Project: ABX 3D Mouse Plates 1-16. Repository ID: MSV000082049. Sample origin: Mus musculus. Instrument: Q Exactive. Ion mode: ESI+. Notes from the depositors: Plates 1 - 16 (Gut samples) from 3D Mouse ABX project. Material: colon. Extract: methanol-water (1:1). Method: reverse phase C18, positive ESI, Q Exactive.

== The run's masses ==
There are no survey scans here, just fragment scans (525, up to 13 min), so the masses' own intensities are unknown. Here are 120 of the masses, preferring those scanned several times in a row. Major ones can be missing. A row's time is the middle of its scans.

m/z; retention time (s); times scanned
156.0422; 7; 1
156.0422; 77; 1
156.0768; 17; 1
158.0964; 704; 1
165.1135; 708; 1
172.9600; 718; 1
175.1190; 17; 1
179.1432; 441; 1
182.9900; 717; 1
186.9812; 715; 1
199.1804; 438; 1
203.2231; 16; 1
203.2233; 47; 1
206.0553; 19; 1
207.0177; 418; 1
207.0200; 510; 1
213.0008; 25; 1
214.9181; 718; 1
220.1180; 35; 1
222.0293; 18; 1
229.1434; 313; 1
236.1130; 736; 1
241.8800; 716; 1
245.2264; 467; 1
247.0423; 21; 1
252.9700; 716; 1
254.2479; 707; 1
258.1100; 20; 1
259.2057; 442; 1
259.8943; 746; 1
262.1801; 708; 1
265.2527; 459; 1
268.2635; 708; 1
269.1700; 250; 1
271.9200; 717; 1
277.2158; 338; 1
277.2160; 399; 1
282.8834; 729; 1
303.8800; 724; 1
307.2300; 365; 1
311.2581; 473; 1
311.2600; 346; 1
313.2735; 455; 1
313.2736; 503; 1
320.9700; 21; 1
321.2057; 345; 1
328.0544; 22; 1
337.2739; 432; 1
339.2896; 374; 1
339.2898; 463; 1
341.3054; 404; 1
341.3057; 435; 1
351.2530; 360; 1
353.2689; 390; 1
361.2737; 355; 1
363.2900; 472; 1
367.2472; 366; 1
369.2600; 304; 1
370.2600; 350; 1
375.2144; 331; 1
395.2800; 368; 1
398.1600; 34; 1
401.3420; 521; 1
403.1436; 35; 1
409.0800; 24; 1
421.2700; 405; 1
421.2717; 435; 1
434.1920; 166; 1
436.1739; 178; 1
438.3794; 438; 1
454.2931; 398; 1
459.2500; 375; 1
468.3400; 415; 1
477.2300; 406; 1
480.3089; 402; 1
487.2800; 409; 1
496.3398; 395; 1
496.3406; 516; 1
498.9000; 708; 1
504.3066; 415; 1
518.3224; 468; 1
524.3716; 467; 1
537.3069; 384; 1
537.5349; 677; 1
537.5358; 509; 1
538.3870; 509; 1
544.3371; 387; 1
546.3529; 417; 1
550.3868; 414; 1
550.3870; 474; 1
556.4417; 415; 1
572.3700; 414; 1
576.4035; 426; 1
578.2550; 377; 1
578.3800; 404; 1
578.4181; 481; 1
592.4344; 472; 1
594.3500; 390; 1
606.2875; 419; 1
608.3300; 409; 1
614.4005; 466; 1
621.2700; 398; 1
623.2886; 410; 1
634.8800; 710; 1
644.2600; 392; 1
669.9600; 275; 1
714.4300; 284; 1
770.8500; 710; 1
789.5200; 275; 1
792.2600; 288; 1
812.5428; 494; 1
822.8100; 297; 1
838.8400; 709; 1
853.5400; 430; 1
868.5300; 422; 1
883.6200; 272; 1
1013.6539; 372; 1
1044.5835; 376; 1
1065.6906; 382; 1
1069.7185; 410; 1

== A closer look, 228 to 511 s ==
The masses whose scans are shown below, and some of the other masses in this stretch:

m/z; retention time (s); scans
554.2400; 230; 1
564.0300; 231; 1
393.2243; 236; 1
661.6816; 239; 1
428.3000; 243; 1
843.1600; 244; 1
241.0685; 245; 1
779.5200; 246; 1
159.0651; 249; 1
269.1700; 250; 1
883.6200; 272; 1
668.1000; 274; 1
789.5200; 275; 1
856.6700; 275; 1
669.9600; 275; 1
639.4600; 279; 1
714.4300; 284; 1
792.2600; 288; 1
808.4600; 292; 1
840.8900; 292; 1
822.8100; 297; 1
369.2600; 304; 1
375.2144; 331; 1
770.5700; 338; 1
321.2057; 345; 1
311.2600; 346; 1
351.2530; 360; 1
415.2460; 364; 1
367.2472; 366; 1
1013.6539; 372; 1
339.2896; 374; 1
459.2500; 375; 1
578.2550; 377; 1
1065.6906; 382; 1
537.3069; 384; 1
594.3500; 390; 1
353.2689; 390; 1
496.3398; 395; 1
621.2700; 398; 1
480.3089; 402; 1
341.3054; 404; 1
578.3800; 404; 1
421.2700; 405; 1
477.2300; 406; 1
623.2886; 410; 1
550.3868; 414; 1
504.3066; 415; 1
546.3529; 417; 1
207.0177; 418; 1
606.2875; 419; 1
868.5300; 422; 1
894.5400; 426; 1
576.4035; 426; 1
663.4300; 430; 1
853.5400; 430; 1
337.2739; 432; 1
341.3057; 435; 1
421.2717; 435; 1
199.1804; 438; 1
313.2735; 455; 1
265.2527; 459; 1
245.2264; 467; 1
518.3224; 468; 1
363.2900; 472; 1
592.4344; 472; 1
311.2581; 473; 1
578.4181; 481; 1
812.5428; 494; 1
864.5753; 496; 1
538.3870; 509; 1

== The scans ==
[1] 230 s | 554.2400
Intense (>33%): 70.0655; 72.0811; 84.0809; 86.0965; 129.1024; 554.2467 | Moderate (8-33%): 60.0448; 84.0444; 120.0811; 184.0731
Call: Small ions: 129.1024 C6H13N2O+, 120.0811 C8H10N+, 86.0965 C5H12N+, 84.0809 C5H10N+, 84.0444 C4H6NO+, 72.0811 C4H10N+, 70.0655 C4H8N+, 60.0448 C2H6NO+.

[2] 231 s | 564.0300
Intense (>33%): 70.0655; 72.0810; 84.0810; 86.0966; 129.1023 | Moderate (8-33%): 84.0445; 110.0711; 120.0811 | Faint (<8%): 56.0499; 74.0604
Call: Small ions: 129.1023 C6H13N2O+, 120.0811 C8H10N+, 110.0711 C5H8N3+, 86.0966 C5H12N+, 84.0810 C5H10N+, 84.0445 C4H6NO+, 74.0604 C3H8NO+, 72.0810 C4H10N+, 70.0655 C4H8N+, 56.0499 C3H6N+.

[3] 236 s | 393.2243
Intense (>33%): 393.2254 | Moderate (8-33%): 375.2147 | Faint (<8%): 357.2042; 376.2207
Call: [M+Na]+ of C20H34O6; best candidate, uncertain: 6-keto-PGF1a, CCCCCC(O)C=CC1C(O)CC(O)C1CC(=O)CCCCC(=O)O. Confidence 0.64. Class: Fatty Acyls.
Annotated peaks: 375.2147 = C20H32NaO5+; 393.2254 = C20H34NaO6+ (precursor)
Chance of each structure for C20H34O6 [M+Na]+: 64% 6-keto-PGF1a, CCCCCC(O)C=CC1C(O)CC(O)C1CC(=O)CCCCC(=O)O; 12% TXB2, CCCCCC(O)C=CC1OC(O)CC(O)C1CC=CCCCC(=O)O; 6% 19R-Hydroxy-PGE1, CC(O)CCCC(O)C=CC1C(O)CC(=O)C1CCCCCCC(=O)O; 18% something else

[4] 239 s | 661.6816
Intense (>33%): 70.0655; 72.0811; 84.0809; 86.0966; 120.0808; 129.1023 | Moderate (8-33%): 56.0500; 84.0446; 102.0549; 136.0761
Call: Small ions: 136.0761 C8H10NO+, 129.1023 C6H13N2O+, 120.0808 C8H10N+, 102.0549 C4H8NO2+, 86.0966 C5H12N+, 84.0809 C5H10N+, 84.0446 C4H6NO+, 72.0811 C4H10N+, 70.0655 C4H8N+, 56.0500 C3H6N+.

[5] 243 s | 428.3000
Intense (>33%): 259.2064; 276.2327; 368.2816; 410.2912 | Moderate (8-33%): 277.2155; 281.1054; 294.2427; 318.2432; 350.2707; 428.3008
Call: Composition C23H42NO6+; not identified further. Confidence 0.99.
Annotated peaks: 276.2327 = C18H30NO+; 277.2155 = C18H29O2+; 294.2427 = C18H32NO2+; 318.2432 = C20H32NO2+; 350.2707 = C21H36NO3+; 410.2912 = C23H40NO5+; 428.3008 = C23H42NO6+ (precursor)

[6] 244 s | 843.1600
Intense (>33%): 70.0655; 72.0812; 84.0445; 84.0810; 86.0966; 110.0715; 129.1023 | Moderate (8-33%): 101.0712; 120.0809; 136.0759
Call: Small ions: 136.0759 C8H10NO+, 129.1023 C6H13N2O+, 120.0809 C8H10N+, 110.0715 C5H8N3+, 101.0712 C4H9N2O+, 86.0966 C5H12N+, 84.0810 C5H10N+, 84.0445 C4H6NO+, 72.0812 C4H10N+, 70.0655 C4H8N+.

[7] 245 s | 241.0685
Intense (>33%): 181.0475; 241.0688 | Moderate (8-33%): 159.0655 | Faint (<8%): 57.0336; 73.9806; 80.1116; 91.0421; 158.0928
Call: Likely triacetin, CC(=O)OCC(COC(C)=O)OC(C)=O (C9H14O6, [M+Na]+). Confidence 0.77. Class: Glycerolipids.
Annotated peaks: 57.0336 = C3H5O+; 159.0655 = C7H11O4+; 181.0475 = C7H10NaO4+; 241.0688 = C9H14NaO6+ (precursor)
Chance of each structure for C9H14O6 [M+Na]+: 77% triacetin, CC(=O)OCC(COC(C)=O)OC(C)=O; 23% something else

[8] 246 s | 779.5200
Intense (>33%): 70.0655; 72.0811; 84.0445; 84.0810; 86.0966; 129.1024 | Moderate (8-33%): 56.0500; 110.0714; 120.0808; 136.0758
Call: Small ions: 136.0758 C8H10NO+, 129.1024 C6H13N2O+, 120.0808 C8H10N+, 110.0714 C5H8N3+, 86.0966 C5H12N+, 84.0810 C5H10N+, 84.0445 C4H6NO+, 72.0811 C4H10N+, 70.0655 C4H8N+, 56.0500 C3H6N+.

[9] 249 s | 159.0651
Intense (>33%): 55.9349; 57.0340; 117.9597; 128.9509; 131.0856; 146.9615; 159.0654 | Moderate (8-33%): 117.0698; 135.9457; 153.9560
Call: Ion formula probably C7H11O4+. Much of the strong signal is not assigned to this ion.

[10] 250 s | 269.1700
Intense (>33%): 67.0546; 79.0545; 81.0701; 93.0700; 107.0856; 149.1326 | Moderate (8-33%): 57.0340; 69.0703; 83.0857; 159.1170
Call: Tentative formulas, best first: C19H22F+ 0.18. Small ions: 149.1326 C11H17+, 107.0856 C8H11+, 93.0700 C7H9+, 83.0857 C6H11+, 81.0701 C6H9+, 79.0545 C6H7+, 69.0703 C5H9+, 67.0546 C5H7+, 57.0340 C3H5O+.

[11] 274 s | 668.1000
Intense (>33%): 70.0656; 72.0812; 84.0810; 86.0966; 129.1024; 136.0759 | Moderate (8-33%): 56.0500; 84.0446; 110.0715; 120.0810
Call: Small ions: 136.0759 C8H10NO+, 129.1024 C6H13N2O+, 120.0810 C8H10N+, 110.0715 C5H8N3+, 86.0966 C5H12N+, 84.0810 C5H10N+, 84.0446 C4H6NO+, 72.0812 C4H10N+, 70.0656 C4H8N+, 56.0500 C3H6N+.

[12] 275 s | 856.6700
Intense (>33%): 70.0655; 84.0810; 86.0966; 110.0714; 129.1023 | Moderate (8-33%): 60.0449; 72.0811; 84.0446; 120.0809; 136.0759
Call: Small ions: 136.0759 C8H10NO+, 129.1023 C6H13N2O+, 120.0809 C8H10N+, 110.0714 C5H8N3+, 86.0966 C5H12N+, 84.0810 C5H10N+, 84.0446 C4H6NO+, 72.0811 C4H10N+, 70.0655 C4H8N+, 60.0449 C2H6NO+.

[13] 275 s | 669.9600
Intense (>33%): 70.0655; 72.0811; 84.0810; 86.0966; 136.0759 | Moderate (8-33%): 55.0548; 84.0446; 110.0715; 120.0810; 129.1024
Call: Small ions: 136.0759 C8H10NO+, 129.1024 C6H13N2O+, 120.0810 C8H10N+, 110.0715 C5H8N3+, 86.0966 C5H12N+, 84.0810 C5H10N+, 84.0446 C4H6NO+, 72.0811 C4H10N+, 70.0655 C4H8N+, 55.0548 C4H7+.

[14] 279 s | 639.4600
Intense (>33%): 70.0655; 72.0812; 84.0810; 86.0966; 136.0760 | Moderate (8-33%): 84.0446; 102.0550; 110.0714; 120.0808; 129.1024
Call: Small ions: 136.0760 C8H10NO+, 129.1024 C6H13N2O+, 120.0808 C8H10N+, 110.0714 C5H8N3+, 102.0550 C4H8NO2+, 86.0966 C5H12N+, 84.0810 C5H10N+, 84.0446 C4H6NO+, 72.0812 C4H10N+, 70.0655 C4H8N+.

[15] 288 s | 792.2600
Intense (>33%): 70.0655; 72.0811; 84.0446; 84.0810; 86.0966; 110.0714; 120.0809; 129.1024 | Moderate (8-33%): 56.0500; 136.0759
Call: Small ions: 136.0759 C8H10NO+, 129.1024 C6H13N2O+, 120.0809 C8H10N+, 110.0714 C5H8N3+, 86.0966 C5H12N+, 84.0810 C5H10N+, 84.0446 C4H6NO+, 72.0811 C4H10N+, 70.0655 C4H8N+, 56.0500 C3H6N+.

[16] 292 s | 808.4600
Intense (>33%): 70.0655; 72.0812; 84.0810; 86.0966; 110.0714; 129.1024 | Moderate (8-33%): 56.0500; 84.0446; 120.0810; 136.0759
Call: Small ions: 136.0759 C8H10NO+, 129.1024 C6H13N2O+, 120.0810 C8H10N+, 110.0714 C5H8N3+, 86.0966 C5H12N+, 84.0810 C5H10N+, 84.0446 C4H6NO+, 72.0812 C4H10N+, 70.0655 C4H8N+, 56.0500 C3H6N+.

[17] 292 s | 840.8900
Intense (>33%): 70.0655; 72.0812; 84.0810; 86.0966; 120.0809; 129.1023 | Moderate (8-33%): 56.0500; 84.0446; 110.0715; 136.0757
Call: Small ions: 136.0757 C8H10NO+, 129.1023 C6H13N2O+, 120.0809 C8H10N+, 110.0715 C5H8N3+, 86.0966 C5H12N+, 84.0810 C5H10N+, 84.0446 C4H6NO+, 72.0812 C4H10N+, 70.0655 C4H8N+, 56.0500 C3H6N+.

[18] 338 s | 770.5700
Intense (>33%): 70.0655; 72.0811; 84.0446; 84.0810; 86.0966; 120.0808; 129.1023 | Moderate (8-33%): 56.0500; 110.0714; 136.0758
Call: Ion formula probably C43H81NO8P+. Confidence 0.56.
Annotated peaks: 56.0500 = C3H6N+; 70.0655 = C4H8N+; 72.0811 = C4H10N+; 84.0446 = C4H6NO+; 84.0810 = C5H10N+; 86.0966 = C5H12N+; 120.0808 = C8H10N+; 136.0758 = C8H10NO+

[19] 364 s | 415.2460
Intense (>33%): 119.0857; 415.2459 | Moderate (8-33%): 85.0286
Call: Tentative formulas, best first: C23H36NaO5+ 0.10. Small ions: 119.0857 C9H11+, 85.0286 C4H5O2+.

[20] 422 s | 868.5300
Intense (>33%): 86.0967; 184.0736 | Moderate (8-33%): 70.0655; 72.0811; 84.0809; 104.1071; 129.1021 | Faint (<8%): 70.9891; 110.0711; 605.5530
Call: Small ions: 129.1021 C6H13N2O+, 110.0711 C5H8N3+, 104.1071 C5H14NO+, 86.0967 C5H12N+, 84.0809 C5H10N+, 72.0811 C4H10N+, 70.0655 C4H8N+.

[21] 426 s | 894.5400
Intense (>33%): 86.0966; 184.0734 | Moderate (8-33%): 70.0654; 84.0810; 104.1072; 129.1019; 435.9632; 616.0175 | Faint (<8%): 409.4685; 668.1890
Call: Small ions: 104.1072 C5H14NO+, 86.0966 C5H12N+, 84.0810 C5H10N+, 70.0654 C4H8N+.

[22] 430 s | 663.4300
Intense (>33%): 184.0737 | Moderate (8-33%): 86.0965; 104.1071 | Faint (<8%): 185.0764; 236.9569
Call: Small ions: 104.1071 C5H14NO+, 86.0965 C5H12N+.

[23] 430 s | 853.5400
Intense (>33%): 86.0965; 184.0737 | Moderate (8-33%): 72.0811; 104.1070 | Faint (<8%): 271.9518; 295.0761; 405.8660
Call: Small ions: 104.1070 C5H14NO+, 86.0965 C5H12N+, 72.0811 C4H10N+.

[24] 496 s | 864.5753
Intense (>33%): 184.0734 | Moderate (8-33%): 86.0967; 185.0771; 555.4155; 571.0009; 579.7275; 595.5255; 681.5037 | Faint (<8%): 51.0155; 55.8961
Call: Ion formula probably C46H84NNaO10P+. Another ion of the same compound would help confirm this. Confidence 0.62.
Annotated peaks: 86.0967 = C5H12N+; 681.5037 = C43H70O4P+

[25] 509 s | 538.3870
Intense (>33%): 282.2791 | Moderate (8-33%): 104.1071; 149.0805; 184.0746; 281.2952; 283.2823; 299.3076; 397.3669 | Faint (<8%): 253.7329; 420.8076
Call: Ion formula probably C27H57NO7P+. Confidence 0.56. Class: Glycerophospholipids.
Annotated peaks: 104.1071 = C5H14NO+; 149.0805 = C6H13O4+; 282.2791 = C18H36NO+; 397.3669 = C25H49O3+

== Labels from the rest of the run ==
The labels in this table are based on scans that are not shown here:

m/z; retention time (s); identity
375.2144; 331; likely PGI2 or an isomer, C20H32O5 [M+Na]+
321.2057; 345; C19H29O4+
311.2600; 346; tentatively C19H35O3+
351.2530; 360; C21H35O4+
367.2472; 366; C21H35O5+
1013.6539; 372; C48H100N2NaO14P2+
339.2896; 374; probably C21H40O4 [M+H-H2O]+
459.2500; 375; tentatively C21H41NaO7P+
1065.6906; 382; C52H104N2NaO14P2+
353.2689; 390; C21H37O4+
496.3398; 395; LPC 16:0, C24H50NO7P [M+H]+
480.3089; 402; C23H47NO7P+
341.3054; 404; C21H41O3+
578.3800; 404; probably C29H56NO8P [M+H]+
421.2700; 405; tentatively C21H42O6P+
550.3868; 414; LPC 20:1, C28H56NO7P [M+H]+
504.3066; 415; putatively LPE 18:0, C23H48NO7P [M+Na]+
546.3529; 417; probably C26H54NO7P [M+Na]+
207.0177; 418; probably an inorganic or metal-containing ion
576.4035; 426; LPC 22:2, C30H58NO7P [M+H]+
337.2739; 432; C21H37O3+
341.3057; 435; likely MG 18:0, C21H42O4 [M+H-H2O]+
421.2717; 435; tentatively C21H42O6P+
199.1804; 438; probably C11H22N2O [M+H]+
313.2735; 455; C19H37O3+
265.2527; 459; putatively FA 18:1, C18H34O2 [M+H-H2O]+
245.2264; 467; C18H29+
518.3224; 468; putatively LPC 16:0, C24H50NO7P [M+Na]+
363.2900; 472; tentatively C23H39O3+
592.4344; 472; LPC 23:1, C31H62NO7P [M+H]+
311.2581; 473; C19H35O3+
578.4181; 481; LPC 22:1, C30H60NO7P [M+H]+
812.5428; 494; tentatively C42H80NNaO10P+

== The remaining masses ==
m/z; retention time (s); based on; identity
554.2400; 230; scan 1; no label
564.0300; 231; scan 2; no label
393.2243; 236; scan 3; tentatively 6-keto-PGF1a, C20H34O6 [M+Na]+
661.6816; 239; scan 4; no label
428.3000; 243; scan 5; C23H42NO6+
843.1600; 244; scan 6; no label
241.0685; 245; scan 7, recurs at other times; likely triacetin, C9H14O6 [M+Na]+ (perhaps background, or a peak's tail)
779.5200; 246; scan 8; no label
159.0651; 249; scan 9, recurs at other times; tentatively C7H11O4+ (the spectrum may be mixed) (perhaps background, or a peak's tail)
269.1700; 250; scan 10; no label
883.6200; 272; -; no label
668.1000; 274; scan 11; no label
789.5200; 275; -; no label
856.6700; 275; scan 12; no label
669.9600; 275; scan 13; no label
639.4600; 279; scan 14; no label
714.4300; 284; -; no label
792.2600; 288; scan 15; no label
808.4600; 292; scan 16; no label
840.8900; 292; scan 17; no label
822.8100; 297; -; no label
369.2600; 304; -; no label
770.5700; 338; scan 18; tentatively C43H81NO8P+
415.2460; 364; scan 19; no label
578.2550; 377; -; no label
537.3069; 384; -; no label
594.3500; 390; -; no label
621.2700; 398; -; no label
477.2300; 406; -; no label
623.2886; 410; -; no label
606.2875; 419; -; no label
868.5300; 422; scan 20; no label
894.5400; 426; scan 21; no label
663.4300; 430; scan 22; no label
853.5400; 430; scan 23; no label
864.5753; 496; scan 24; tentatively C46H84NNaO10P+
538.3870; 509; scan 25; tentatively C27H57NO7P+